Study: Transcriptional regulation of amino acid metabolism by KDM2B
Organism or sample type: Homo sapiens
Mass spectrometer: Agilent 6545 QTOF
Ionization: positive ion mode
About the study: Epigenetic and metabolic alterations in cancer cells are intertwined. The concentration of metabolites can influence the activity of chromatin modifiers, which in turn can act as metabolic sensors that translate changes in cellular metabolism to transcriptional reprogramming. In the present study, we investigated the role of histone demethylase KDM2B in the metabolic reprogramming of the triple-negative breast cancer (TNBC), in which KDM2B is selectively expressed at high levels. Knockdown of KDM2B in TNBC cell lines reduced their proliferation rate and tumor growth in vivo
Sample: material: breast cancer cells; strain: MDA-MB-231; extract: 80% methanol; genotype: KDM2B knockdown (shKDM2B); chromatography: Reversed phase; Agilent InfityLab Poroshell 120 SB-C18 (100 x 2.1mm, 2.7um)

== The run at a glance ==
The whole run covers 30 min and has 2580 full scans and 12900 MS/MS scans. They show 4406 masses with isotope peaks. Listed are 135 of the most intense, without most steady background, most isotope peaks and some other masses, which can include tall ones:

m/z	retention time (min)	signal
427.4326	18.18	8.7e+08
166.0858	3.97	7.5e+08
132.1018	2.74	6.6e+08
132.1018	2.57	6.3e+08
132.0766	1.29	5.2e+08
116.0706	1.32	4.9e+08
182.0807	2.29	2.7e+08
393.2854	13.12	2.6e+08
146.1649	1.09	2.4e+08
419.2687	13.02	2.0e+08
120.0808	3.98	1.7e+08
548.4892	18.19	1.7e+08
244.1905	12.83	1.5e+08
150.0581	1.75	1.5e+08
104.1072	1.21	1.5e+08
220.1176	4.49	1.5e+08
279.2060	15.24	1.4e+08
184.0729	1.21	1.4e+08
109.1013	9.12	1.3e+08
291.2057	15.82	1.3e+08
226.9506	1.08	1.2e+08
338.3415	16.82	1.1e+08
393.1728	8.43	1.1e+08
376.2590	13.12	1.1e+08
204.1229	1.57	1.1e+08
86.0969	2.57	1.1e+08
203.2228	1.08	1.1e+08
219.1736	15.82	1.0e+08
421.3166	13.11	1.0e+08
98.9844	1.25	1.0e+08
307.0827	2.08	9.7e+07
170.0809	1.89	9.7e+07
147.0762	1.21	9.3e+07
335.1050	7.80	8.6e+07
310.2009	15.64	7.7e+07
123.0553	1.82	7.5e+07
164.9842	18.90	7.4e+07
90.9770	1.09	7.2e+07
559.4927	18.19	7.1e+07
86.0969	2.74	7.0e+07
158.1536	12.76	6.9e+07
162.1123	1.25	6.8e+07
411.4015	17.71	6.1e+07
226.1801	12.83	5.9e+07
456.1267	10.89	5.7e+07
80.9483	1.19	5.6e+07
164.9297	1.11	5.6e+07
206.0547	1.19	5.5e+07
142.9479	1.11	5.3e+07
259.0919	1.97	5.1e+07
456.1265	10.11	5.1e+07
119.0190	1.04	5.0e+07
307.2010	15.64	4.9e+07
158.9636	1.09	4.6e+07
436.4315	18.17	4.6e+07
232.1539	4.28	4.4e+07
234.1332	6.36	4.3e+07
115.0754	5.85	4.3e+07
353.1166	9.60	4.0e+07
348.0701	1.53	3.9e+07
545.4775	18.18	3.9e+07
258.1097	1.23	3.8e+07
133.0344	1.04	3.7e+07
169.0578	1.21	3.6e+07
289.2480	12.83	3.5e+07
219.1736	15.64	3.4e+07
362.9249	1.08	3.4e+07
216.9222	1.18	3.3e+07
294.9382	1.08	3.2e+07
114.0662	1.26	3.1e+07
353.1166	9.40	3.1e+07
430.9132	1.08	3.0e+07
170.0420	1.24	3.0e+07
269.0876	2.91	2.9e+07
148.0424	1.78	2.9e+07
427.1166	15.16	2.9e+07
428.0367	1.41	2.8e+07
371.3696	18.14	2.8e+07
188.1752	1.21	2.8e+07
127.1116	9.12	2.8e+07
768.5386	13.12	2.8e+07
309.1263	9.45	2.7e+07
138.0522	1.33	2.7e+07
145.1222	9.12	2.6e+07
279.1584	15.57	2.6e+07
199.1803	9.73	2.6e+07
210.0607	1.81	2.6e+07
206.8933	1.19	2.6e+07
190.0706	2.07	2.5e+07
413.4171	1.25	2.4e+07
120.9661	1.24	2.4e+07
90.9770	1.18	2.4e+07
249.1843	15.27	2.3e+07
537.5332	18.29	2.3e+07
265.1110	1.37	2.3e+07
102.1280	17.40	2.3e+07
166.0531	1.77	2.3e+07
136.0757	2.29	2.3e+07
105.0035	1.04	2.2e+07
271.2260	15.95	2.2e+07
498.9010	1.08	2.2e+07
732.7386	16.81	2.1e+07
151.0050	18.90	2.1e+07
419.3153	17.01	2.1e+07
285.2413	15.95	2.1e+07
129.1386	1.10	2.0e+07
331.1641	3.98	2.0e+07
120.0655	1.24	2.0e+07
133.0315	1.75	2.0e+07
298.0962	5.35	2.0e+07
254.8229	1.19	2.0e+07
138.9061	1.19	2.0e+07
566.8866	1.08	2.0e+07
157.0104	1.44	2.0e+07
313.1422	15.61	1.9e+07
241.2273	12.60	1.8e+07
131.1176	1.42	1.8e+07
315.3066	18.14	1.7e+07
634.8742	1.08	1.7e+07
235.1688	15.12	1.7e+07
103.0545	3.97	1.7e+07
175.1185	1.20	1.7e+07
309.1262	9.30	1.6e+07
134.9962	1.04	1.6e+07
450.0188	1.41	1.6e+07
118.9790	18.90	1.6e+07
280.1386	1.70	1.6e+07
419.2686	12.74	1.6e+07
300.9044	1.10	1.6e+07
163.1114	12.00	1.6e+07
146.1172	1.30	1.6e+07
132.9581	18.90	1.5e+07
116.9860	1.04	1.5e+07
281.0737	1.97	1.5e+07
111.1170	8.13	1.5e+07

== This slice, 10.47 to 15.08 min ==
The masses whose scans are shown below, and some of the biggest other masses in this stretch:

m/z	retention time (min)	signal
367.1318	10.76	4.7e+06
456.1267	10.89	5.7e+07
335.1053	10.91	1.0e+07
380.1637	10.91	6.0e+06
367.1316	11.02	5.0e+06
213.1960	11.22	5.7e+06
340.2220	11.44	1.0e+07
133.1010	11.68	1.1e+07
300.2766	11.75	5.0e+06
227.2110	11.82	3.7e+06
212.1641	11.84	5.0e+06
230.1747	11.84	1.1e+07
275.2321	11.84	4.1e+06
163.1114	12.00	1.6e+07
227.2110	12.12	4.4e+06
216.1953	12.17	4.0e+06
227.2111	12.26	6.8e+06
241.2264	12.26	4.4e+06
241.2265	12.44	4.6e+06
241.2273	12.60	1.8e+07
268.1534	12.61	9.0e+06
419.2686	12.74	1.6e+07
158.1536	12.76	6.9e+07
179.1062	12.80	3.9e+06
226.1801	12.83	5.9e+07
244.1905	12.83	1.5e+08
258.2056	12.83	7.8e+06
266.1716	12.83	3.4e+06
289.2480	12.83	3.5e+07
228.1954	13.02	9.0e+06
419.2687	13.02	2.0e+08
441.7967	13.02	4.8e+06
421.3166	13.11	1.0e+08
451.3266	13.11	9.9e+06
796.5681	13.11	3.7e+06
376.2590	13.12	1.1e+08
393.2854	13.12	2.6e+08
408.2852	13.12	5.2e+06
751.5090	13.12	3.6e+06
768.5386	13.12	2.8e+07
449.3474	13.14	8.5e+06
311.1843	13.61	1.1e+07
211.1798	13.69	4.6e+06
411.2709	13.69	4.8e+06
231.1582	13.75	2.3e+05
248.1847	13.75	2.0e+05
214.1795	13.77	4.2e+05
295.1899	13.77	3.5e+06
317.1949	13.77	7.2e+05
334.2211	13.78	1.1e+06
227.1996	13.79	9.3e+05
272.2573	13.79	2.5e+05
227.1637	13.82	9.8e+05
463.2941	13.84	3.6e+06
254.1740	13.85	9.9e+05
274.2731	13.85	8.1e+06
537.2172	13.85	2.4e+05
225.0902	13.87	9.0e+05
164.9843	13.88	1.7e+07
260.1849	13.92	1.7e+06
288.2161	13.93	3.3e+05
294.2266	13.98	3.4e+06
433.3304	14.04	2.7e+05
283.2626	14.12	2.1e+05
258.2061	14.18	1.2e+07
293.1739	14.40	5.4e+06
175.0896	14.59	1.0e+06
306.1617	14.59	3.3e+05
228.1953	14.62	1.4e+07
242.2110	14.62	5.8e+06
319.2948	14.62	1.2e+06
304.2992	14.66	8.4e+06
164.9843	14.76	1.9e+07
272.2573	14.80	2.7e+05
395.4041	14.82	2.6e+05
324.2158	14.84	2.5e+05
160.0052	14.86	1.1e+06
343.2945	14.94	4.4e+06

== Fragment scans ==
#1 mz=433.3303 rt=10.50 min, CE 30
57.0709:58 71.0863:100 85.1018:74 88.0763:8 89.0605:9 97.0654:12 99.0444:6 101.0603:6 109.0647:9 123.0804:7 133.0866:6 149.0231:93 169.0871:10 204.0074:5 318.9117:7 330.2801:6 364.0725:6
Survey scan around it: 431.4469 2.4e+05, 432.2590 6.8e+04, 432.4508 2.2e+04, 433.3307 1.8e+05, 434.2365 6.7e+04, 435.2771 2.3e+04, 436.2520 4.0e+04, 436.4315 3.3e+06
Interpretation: C27H45O4+; most likely C27H44O4 as [M+H]+. No structure assigned.
Candidates for C27H44O4 [M+H]+, with the chance of each: CC(C)CCCCCCCOC(=O)c1ccccc1C(=O)OCCCCCCC(C)C 14%; 2-O-decyl 1-O-nonyl benzene-1,2-dicarboxylate, CCCCCCCCCCOC(=O)c1ccccc1C(=O)OCCCCCCCCC 9%; not listed 77%
Peaks: 169.0871 C9H13O3+; 149.0231 C8H5O3+; 123.0804 C8H11O+; 109.0647 C7H9O+; 101.0603 C5H9O2+; 99.0444 C5H7O2+; 97.0654 C6H9O+; 85.1018 C6H13+; 71.0863 C5H11+; 57.0709 C4H9+

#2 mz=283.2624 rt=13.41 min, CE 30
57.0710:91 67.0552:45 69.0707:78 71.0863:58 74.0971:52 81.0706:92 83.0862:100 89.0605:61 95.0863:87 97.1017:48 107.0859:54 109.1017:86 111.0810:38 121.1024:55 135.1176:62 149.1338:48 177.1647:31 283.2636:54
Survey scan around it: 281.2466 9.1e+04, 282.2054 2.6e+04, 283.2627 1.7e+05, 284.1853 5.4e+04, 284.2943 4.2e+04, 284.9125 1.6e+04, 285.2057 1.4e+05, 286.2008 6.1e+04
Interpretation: C18H35O2+; most likely C18H34O2 as [M+H]+. No structure assigned.
Peaks: 283.2636 precursor; 149.1338 C11H17+; 135.1176 C10H15+; 121.1024 C9H13+; 111.0810 C7H11O+; 109.1017 C8H13+; 107.0859 C8H11+; 97.1017 C7H13+; 95.0863 C7H11+; 83.0862 C6H11+; 81.0706 C6H9+; 71.0863 C5H11+; 69.0707 C5H9+; 67.0552 C5H7+; 57.0710 C4H9+

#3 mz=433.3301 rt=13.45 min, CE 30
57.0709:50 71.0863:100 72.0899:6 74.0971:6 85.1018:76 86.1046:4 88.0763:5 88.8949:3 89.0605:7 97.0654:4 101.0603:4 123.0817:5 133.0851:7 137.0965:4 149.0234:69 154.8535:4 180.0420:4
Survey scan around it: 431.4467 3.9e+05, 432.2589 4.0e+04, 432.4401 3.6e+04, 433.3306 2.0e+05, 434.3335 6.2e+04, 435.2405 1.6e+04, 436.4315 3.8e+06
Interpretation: The ion is C27H45O4+.
Peaks: 149.0234 C8H5O3+; 123.0817 C8H11O+; 85.1018 C6H13+; 71.0863 C5H11+; 57.0709 C4H9+

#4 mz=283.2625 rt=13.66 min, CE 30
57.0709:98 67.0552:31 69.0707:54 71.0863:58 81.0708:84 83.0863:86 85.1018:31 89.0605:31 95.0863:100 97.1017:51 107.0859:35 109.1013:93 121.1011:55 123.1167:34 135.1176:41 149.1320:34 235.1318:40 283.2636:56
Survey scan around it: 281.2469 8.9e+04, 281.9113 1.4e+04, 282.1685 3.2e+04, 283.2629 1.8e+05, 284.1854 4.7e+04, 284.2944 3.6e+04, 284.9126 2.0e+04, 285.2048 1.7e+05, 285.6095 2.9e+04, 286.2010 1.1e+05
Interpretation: C18H35O2+; most likely C18H34O2 as [M+H]+. No structure assigned.
Peaks: 283.2636 precursor; 149.1320 C11H17+; 135.1176 C10H15+; 123.1167 C9H15+; 121.1011 C9H13+; 109.1013 C8H13+; 107.0859 C8H11+; 97.1017 C7H13+; 95.0863 C7H11+; 85.1018 C6H13+; 83.0863 C6H11+; 81.0708 C6H9+; 71.0863 C5H11+; 69.0707 C5H9+; 67.0552 C5H7+; 57.0709 C4H9+

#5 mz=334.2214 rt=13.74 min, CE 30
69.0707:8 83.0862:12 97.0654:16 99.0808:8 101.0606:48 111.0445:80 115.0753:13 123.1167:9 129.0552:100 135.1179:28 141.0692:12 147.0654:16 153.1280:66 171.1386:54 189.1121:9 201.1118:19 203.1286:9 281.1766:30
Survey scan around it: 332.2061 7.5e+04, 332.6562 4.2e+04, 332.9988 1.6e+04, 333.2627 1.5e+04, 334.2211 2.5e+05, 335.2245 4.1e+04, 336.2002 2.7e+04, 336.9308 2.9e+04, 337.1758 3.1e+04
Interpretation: C16H32NO6+; most likely C16H28O6 as [M+NH4]+. No structure assigned.
Candidates for C16H28O6 [M+NH4]+, with the chance of each: O=C(O)CCCCCCCCCOC(=O)CCCCC(=O)O (in silico) 13%; not listed 87%
Peaks: 281.1766 C16H25O4+; 203.1286 C10H19O4+; 201.1118 C10H17O4+; 189.1121 C9H17O4+; 171.1386 C10H19O2+; 153.1280 C10H17O+; 147.0654 C6H11O4+; 135.1179 C10H15+; 129.0552 C6H9O3+; 123.1167 C9H15+; 115.0753 C6H11O2+; 111.0445 C6H7O2+; 101.0606 C5H9O2+; 99.0808 C6H11O+; 97.0654 C6H9O+; 83.0862 C6H11+; 69.0707 C5H9+

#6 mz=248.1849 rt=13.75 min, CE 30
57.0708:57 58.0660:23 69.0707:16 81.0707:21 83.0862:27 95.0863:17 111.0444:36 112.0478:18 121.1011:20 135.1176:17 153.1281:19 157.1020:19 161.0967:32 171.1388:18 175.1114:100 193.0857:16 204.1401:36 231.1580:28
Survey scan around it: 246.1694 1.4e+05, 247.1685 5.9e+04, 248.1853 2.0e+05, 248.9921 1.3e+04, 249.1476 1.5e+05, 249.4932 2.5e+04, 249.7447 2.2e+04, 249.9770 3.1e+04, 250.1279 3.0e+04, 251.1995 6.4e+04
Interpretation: Ion formula probably C12H26NO4+.
Peaks: 171.1388 C10H19O2+; 153.1281 C10H17O+; 135.1176 C10H15+; 121.1011 C9H13+; 111.0444 C6H7O2+; 95.0863 C7H11+; 83.0862 C6H11+; 81.0707 C6H9+; 69.0707 C5H9+; 58.0660 C3H8N+; 57.0708 C4H9+

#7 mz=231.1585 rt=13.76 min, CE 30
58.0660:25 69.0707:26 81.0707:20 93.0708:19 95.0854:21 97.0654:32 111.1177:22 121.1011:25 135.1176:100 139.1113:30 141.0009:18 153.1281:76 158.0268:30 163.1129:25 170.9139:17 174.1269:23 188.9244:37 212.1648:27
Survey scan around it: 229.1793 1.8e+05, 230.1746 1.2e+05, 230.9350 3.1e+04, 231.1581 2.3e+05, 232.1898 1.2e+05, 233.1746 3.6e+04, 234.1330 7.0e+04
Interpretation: [M+H]+ of C12H22O4; probably Dodecanedioic acid, O=C(O)CCCCCCCCCCC(=O)O or a near isomer.
Candidates for C12H22O4 [M+H]+, with the chance of each: Dodecanedioic acid, O=C(O)CCCCCCCCCCC(=O)O 34%; 11-methoxy-11-oxoundecanoic acid, COC(=O)CCCCCCCCCC(=O)O 21%; not listed 45%
Peaks: 163.1129 C11H15O+; 153.1281 C10H17O+; 139.1113 C9H15O+; 135.1176 C10H15+; 121.1011 C9H13+; 111.1177 C8H15+; 97.0654 C6H9O+; 95.0854 C7H11+; 93.0708 C7H9+; 81.0707 C6H9+; 69.0707 C5H9+

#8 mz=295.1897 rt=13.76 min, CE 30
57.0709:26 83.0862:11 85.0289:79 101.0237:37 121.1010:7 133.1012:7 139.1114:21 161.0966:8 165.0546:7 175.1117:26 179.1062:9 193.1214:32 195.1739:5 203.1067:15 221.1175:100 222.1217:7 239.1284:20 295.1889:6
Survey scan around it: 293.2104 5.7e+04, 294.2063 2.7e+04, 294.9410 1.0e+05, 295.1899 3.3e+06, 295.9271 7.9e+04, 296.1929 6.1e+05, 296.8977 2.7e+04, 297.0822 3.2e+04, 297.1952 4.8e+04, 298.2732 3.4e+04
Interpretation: The ion is C17H27O4+.
Peaks: 295.1889 precursor; 239.1284 C13H19O4+; 221.1175 C13H17O3+; 175.1117 C12H15O+; 165.0546 C9H9O3+; 161.0966 C11H13O+; 139.1114 C9H15O+; 133.1012 C10H13+; 121.1010 C9H13+; 101.0237 C4H5O3+; 85.0289 C4H5O2+; 83.0862 C6H11+; 57.0709 C4H9+

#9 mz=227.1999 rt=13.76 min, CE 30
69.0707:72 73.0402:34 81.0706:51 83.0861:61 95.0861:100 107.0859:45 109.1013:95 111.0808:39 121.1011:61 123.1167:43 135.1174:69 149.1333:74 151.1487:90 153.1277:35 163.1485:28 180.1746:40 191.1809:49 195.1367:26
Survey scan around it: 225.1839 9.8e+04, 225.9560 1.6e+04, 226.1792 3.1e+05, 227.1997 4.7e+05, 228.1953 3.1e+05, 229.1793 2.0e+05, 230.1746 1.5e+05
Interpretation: C14H27O2+; most likely C14H26O2 as [M+H]+. No structure assigned.
Peaks: 191.1809 C14H23+; 163.1485 C12H19+; 153.1277 C10H17O+; 151.1487 C11H19+; 149.1333 C11H17+; 123.1167 C9H15+; 121.1011 C9H13+; 111.0808 C7H11O+; 109.1013 C8H13+; 107.0859 C8H11+; 95.0861 C7H11+; 83.0861 C6H11+; 81.0706 C6H9+; 69.0707 C5H9+

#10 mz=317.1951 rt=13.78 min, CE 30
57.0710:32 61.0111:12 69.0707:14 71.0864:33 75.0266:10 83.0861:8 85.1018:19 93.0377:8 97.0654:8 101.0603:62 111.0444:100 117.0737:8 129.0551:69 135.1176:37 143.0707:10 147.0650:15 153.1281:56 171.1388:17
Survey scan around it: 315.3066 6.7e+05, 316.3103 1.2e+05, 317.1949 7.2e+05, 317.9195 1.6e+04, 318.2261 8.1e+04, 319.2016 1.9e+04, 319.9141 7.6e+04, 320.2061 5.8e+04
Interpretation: Appears at about the same time as scan 5, and the two masses fit one molecule, C16H28O6, as [M+NH4]+ there and [M+H]+ here. The ion is then C16H29O6+.
Peaks: 171.1388 C10H19O2+; 153.1281 C10H17O+; 147.0650 C6H11O4+; 143.0707 C7H11O3+; 135.1176 C10H15+; 129.0551 C6H9O3+; 111.0444 C6H7O2+; 101.0603 C5H9O2+; 97.0654 C6H9O+; 85.1018 C6H13+; 83.0861 C6H11+; 71.0864 C5H11+; 69.0707 C5H9+; 57.0710 C4H9+

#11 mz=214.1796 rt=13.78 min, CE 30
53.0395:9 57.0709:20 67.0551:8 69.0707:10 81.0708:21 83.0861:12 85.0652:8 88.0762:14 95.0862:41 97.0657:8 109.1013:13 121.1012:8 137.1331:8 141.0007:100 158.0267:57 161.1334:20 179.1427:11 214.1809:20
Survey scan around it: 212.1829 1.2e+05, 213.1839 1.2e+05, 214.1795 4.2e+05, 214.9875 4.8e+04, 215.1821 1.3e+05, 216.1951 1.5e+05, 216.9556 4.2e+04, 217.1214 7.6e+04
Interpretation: C12H24NO2+; most likely C12H20O2 as [M+NH4]+. No structure assigned.
Peaks: 214.1809 precursor; 179.1427 C12H19O+; 161.1334 C12H17+; 137.1331 C10H17+; 121.1012 C9H13+; 109.1013 C8H13+; 97.0657 C6H9O+; 95.0862 C7H11+; 85.0652 C5H9O+; 83.0861 C6H11+; 81.0708 C6H9+; 69.0707 C5H9+; 67.0551 C5H7+; 57.0709 C4H9+; 53.0395 C4H5+

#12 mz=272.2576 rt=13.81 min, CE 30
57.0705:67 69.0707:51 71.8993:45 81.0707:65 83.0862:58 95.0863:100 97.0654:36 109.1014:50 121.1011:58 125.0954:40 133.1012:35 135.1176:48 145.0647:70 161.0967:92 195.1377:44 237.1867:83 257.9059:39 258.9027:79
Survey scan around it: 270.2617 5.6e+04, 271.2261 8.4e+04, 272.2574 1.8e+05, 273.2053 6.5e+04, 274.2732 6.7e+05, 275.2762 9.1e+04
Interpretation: The ion is C16H34NO2+.
Peaks: 135.1176 C10H15+; 133.1012 C10H13+; 121.1011 C9H13+; 109.1014 C8H13+; 97.0654 C6H9O+; 95.0863 C7H11+; 83.0862 C6H11+; 81.0707 C6H9+; 69.0707 C5H9+; 57.0705 C4H9+

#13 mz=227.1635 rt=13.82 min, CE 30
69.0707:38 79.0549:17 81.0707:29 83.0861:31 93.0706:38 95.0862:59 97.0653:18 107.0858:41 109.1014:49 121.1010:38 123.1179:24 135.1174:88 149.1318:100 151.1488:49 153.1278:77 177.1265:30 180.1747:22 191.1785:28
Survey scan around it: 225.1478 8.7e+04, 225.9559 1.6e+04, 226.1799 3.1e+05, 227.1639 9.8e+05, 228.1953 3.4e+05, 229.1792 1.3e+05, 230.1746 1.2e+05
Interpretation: C13H23O3+; most likely C13H22O3 as [M+H]+. No structure assigned.
Candidates for C13H22O3 [M+H]+, with the chance of each: Methyl dihydrojasmonate, CCCCCC1C(=O)CCC1CC(=O)OC 43%; not listed 57%
Peaks: 153.1278 C10H17O+; 151.1488 C11H19+; 135.1174 C10H15+; 123.1179 C9H15+; 121.1010 C9H13+; 109.1014 C8H13+; 107.0858 C8H11+; 97.0653 C6H9O+; 95.0862 C7H11+; 93.0706 C7H9+; 83.0861 C6H11+; 81.0707 C6H9+; 79.0549 C6H7+; 69.0707 C5H9+

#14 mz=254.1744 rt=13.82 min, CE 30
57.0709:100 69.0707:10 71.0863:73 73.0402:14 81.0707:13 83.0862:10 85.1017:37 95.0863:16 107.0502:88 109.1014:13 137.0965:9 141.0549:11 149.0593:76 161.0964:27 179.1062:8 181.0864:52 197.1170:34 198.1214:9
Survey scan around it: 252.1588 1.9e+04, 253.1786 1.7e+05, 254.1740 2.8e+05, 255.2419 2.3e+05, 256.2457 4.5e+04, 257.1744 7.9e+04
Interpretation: C14H24NO3+; most likely C14H20O3 as [M+NH4]+. No structure assigned.
Candidates for C14H20O3 [M+NH4]+, with the chance of each: methyl 3-[4-[(2-methylpropan-2-yl)oxy]phenyl]propanoate, COC(=O)CCc1ccc(OC(C)(C)C)cc1 29%; not listed 71%
Peaks: 197.1170 C11H17O3+; 181.0864 C10H13O3+; 161.0964 C11H13O+; 141.0549 C7H9O3+; 137.0965 C9H13O+; 109.1014 C8H13+; 107.0502 C7H7O+; 95.0863 C7H11+; 85.1017 C6H13+; 83.0862 C6H11+; 81.0707 C6H9+; 71.0863 C5H11+; 69.0707 C5H9+; 57.0709 C4H9+

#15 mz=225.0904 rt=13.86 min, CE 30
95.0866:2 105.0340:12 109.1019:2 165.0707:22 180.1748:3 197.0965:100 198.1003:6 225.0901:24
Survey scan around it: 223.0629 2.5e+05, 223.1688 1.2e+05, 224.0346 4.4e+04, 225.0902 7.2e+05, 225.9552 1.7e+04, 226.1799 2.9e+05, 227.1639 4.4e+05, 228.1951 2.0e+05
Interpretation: The ion is C15H13O2+.
Peaks: 225.0901 precursor; 197.0965 C14H13O+; 165.0707 C13H9+; 105.0340 C7H5O+

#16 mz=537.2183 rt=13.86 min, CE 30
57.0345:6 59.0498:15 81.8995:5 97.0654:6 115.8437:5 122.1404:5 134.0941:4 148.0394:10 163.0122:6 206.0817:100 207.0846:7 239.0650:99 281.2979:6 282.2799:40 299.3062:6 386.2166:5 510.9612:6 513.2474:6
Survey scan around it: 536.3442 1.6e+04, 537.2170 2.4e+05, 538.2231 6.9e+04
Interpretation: Fragments with one fitting formula: 97.0654 C6H9O+, 59.0498 C3H7O+. Ranked ion formulas (unconfirmed): C22H38N2O11P+, score 0.08.

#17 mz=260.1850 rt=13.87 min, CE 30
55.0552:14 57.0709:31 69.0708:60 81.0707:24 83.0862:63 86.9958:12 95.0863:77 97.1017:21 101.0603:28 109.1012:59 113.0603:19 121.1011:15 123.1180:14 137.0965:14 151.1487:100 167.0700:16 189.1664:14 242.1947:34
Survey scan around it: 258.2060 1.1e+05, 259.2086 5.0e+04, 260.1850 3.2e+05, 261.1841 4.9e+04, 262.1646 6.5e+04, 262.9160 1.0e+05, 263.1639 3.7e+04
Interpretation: The ion is C13H26NO4+.
Peaks: 151.1487 C11H19+; 137.0965 C9H13O+; 123.1180 C9H15+; 121.1011 C9H13+; 113.0603 C6H9O2+; 109.1012 C8H13+; 101.0603 C5H9O2+; 97.1017 C7H13+; 95.0863 C7H11+; 83.0862 C6H11+; 81.0707 C6H9+; 69.0708 C5H9+; 57.0709 C4H9+; 55.0552 C4H7+

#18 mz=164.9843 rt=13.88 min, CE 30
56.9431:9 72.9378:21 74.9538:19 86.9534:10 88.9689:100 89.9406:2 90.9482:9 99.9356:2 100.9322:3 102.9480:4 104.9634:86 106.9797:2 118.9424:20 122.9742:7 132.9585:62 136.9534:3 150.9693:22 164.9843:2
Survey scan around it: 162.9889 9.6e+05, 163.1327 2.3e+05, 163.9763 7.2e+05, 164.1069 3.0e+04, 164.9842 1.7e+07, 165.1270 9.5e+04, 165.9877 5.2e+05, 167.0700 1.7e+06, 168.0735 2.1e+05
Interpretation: Likely inorganic or metal-containing ion.

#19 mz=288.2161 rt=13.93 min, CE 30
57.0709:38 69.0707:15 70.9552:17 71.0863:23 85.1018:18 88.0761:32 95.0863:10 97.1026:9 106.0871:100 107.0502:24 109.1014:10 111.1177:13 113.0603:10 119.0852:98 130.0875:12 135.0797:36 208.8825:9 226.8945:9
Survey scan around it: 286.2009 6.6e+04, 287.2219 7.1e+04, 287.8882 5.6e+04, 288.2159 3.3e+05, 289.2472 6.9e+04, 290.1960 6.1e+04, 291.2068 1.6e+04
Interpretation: The ion is C15H30NO4+.
Peaks: 130.0875 C6H12NO2+; 119.0852 C9H11+; 113.0603 C6H9O2+; 111.1177 C8H15+; 109.1014 C8H13+; 107.0502 C7H7O+; 106.0871 C4H12NO2+; 95.0863 C7H11+; 88.0761 C4H10NO+; 85.1018 C6H13+; 71.0863 C5H11+; 69.0707 C5H9+; 57.0709 C4H9+

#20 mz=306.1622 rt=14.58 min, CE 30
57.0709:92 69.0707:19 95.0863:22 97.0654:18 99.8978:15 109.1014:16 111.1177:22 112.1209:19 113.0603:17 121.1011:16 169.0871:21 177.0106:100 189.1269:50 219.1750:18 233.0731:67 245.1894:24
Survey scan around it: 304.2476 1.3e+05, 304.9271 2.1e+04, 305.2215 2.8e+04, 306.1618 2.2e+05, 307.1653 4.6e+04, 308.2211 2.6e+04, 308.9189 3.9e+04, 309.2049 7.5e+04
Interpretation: Fragments with one fitting formula: 121.1011 C9H13+, 111.1177 C8H15+, 109.1014 C8H13+, 97.0654 C6H9O+, 95.0863 C7H11+, 69.0707 C5H9+.

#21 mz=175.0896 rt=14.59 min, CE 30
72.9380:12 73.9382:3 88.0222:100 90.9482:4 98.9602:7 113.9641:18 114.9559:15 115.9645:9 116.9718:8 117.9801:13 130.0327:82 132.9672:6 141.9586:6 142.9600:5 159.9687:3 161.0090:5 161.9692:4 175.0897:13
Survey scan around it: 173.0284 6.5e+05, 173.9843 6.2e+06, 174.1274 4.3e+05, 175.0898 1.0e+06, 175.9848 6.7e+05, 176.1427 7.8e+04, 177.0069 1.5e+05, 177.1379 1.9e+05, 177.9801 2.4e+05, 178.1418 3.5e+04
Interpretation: [M+H]+ of C7H14N2OS; best candidate, uncertain: N,N-dimethylmorpholine-4-carbothioamide, CN(C)C(=S)N1CCOCC1.
Candidates for C7H14N2OS [M+H]+, with the chance of each: N,N-dimethylmorpholine-4-carbothioamide, CN(C)C(=S)N1CCOCC1 54%; not listed 46%
Peaks: 175.0897 precursor; 130.0327 C5H8NOS+; 88.0222 C3H6NS+

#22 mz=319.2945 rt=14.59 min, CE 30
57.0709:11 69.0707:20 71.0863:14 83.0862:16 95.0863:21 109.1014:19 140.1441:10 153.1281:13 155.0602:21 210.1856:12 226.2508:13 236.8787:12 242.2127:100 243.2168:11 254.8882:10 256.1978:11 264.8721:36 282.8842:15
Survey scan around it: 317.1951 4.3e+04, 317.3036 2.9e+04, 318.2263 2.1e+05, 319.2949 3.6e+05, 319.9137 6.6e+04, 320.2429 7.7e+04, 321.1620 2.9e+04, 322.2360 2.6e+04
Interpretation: Fragments with one fitting formula: 109.1014 C8H13+, 95.0863 C7H11+, 83.0862 C6H11+, 71.0863 C5H11+, 69.0707 C5H9+.

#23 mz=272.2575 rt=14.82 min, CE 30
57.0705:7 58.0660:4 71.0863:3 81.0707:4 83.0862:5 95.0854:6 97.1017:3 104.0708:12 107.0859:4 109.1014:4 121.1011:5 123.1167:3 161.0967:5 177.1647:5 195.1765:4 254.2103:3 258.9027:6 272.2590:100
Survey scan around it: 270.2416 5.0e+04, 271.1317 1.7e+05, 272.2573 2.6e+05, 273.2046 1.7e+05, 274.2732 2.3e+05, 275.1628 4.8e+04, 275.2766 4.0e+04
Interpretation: Ion formula probably C16H34NO2+.
Peaks: 272.2590 precursor; 177.1647 C13H21+; 123.1167 C9H15+; 121.1011 C9H13+; 109.1014 C8H13+; 107.0859 C8H11+; 104.0708 C4H10NO2+; 97.1017 C7H13+; 95.0854 C7H11+; 83.0862 C6H11+; 81.0707 C6H9+; 71.0863 C5H11+; 58.0660 C3H8N+; 57.0705 C4H9+

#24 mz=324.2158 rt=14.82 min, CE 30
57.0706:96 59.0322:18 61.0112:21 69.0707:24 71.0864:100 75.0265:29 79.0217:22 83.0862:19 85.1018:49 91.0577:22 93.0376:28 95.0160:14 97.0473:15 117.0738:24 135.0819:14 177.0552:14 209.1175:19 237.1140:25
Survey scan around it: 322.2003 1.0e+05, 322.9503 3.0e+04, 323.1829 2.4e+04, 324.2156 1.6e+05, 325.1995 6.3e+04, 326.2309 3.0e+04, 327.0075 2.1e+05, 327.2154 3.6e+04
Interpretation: C18H30NO4+; most likely C18H26O4 as [M+NH4]+. No structure assigned.
Peaks: 209.1175 C12H17O3+; 177.0552 C10H9O3+; 135.0819 C9H11O+; 85.1018 C6H13+; 83.0862 C6H11+; 71.0864 C5H11+; 69.0707 C5H9+; 57.0706 C4H9+

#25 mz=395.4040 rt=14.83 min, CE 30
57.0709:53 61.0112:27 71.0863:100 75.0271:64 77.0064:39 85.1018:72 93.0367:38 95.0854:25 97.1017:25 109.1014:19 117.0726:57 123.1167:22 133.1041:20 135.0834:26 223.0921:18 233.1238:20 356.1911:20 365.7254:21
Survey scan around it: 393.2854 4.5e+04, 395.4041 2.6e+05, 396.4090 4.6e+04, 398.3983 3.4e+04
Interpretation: Fragments with one fitting formula: 123.1167 C9H15+, 109.1014 C8H13+, 97.1017 C7H13+, 95.0854 C7H11+, 85.1018 C6H13+, 71.0863 C5H11+.

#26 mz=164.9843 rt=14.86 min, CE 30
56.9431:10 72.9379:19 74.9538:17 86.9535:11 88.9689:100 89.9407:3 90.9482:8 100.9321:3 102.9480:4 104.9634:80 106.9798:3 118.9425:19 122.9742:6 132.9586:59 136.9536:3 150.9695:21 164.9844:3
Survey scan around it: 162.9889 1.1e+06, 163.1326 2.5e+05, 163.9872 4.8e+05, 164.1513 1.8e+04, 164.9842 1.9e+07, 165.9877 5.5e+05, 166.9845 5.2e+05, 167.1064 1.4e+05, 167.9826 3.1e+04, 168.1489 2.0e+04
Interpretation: Likely inorganic or metal-containing ion.

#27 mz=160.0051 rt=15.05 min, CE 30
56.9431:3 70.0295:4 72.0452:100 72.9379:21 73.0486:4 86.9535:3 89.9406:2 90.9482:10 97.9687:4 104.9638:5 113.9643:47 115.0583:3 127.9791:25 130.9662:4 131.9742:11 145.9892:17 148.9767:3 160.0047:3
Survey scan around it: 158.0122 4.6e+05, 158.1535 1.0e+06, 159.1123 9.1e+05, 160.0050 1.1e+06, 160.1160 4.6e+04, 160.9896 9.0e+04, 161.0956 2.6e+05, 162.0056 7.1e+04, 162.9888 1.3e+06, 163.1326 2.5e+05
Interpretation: Likely inorganic or metal-containing ion.

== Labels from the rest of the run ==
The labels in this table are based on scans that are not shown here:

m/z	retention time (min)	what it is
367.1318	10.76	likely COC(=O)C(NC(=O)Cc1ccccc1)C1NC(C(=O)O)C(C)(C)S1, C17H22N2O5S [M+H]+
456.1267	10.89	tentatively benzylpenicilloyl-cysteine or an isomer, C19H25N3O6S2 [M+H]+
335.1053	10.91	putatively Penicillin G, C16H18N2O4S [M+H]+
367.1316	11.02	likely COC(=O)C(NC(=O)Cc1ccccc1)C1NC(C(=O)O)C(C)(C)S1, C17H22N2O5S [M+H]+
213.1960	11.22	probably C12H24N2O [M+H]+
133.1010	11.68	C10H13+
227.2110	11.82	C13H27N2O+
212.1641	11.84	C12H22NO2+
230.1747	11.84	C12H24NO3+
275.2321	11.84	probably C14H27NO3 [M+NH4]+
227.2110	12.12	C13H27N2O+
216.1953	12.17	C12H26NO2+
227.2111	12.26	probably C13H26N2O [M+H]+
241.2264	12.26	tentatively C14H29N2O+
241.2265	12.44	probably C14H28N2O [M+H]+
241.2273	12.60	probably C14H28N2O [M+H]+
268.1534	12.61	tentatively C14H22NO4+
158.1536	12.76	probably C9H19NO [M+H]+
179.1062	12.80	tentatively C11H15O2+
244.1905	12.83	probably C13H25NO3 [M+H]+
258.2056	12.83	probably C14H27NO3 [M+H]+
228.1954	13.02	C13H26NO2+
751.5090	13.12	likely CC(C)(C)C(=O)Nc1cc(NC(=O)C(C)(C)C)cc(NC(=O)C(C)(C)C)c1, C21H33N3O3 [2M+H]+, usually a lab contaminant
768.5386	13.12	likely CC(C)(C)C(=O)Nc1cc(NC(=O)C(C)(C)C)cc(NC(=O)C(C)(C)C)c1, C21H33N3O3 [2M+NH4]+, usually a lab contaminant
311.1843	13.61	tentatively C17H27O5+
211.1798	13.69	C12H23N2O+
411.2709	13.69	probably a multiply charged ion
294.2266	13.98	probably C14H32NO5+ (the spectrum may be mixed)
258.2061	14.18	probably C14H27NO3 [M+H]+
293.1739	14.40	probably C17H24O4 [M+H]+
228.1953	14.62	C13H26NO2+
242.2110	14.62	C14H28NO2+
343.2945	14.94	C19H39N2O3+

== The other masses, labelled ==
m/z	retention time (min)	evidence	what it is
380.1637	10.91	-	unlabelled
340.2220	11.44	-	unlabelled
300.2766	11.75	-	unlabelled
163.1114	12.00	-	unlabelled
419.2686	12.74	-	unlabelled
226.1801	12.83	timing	probably [M+H-H2O]+ of the molecule that gives 244.1905 (C13H25NO3)
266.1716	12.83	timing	probably [M+Na]+ of the molecule that gives 244.1905 (C13H25NO3)
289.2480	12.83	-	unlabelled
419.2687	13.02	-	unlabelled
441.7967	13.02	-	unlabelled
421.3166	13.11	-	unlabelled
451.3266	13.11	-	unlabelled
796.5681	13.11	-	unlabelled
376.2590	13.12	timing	probably [M+H]+ of the molecule that gives 768.5386 (C21H33N3O3), usually a lab contaminant
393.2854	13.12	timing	probably [M+NH4]+ of the molecule that gives 768.5386 (C21H33N3O3), usually a lab contaminant
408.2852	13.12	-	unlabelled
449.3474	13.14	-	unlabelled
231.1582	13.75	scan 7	likely Dodecanedioic acid or an isomer, C12H22O4 [M+H]+
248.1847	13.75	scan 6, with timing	probably [M+NH4]+ of the molecule that gives 231.1582 (likely Dodecanedioic acid or an isomer)
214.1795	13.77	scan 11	probably C12H20O2 [M+NH4]+
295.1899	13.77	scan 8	C17H27O4+
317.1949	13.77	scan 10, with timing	probably [M+H]+ of the molecule that gives 334.2211 (C16H28O6)
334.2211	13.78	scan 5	probably C16H28O6 [M+NH4]+
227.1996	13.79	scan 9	probably C14H26O2 [M+H]+
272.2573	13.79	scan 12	C16H34NO2+
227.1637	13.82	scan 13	probably C13H22O3 [M+H]+
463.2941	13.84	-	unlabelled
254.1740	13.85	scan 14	probably C14H20O3 [M+NH4]+
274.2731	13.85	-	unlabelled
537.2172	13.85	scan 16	unlabelled
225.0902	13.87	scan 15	C15H13O2+
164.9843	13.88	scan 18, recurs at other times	probably an inorganic or metal-containing ion (perhaps background, or a peak's tail)
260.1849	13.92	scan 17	C13H26NO4+
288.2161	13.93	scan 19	C15H30NO4+
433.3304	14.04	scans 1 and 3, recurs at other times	probably C27H44O4 [M+H]+ (perhaps background, or a peak's tail)
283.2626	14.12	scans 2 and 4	probably C18H34O2 [M+H]+
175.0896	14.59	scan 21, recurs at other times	tentatively N,N-dimethylmorpholine-4-carbothioamide, C7H14N2OS [M+H]+ (perhaps background, or a peak's tail)
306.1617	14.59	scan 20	unlabelled
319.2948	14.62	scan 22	unlabelled
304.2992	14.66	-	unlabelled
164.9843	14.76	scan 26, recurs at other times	probably an inorganic or metal-containing ion (perhaps background, or a peak's tail)
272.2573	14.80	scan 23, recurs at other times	tentatively C16H34NO2+ (perhaps background, or a peak's tail)
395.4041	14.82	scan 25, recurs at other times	unlabelled (perhaps background, or a peak's tail)
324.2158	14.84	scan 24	probably C18H26O4 [M+NH4]+
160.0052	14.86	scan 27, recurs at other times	probably an inorganic or metal-containing ion (perhaps background, or a peak's tail)

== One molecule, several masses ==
- At 12.83 min, 3 masses probably come from one molecule, C13H25NO3: 244.1905 [M+H]+, 266.1716 [M+Na]+ and 226.1801 [M+H-H2O]+.
- At 13.12 min, 3 masses probably come from one molecule, likely CC(C)(C)C(=O)Nc1cc(NC(=O)C(C)(C)C)cc(NC(=O)C(C)(C)C)c1 (C21H33N3O3), usually a lab contaminant: 768.5386 [2M+NH4]+, 376.2590 [M+H]+ and 393.2854 [M+NH4]+.
- At 13.75 min, 2 masses probably come from one molecule, likely Dodecanedioic acid or an isomer (C12H22O4): 231.1582 [M+H]+ and 248.1847 [M+NH4]+.
- At 13.78 min, 2 masses probably come from one molecule, C16H28O6: 334.2211 [M+NH4]+ and 317.1949 [M+H]+.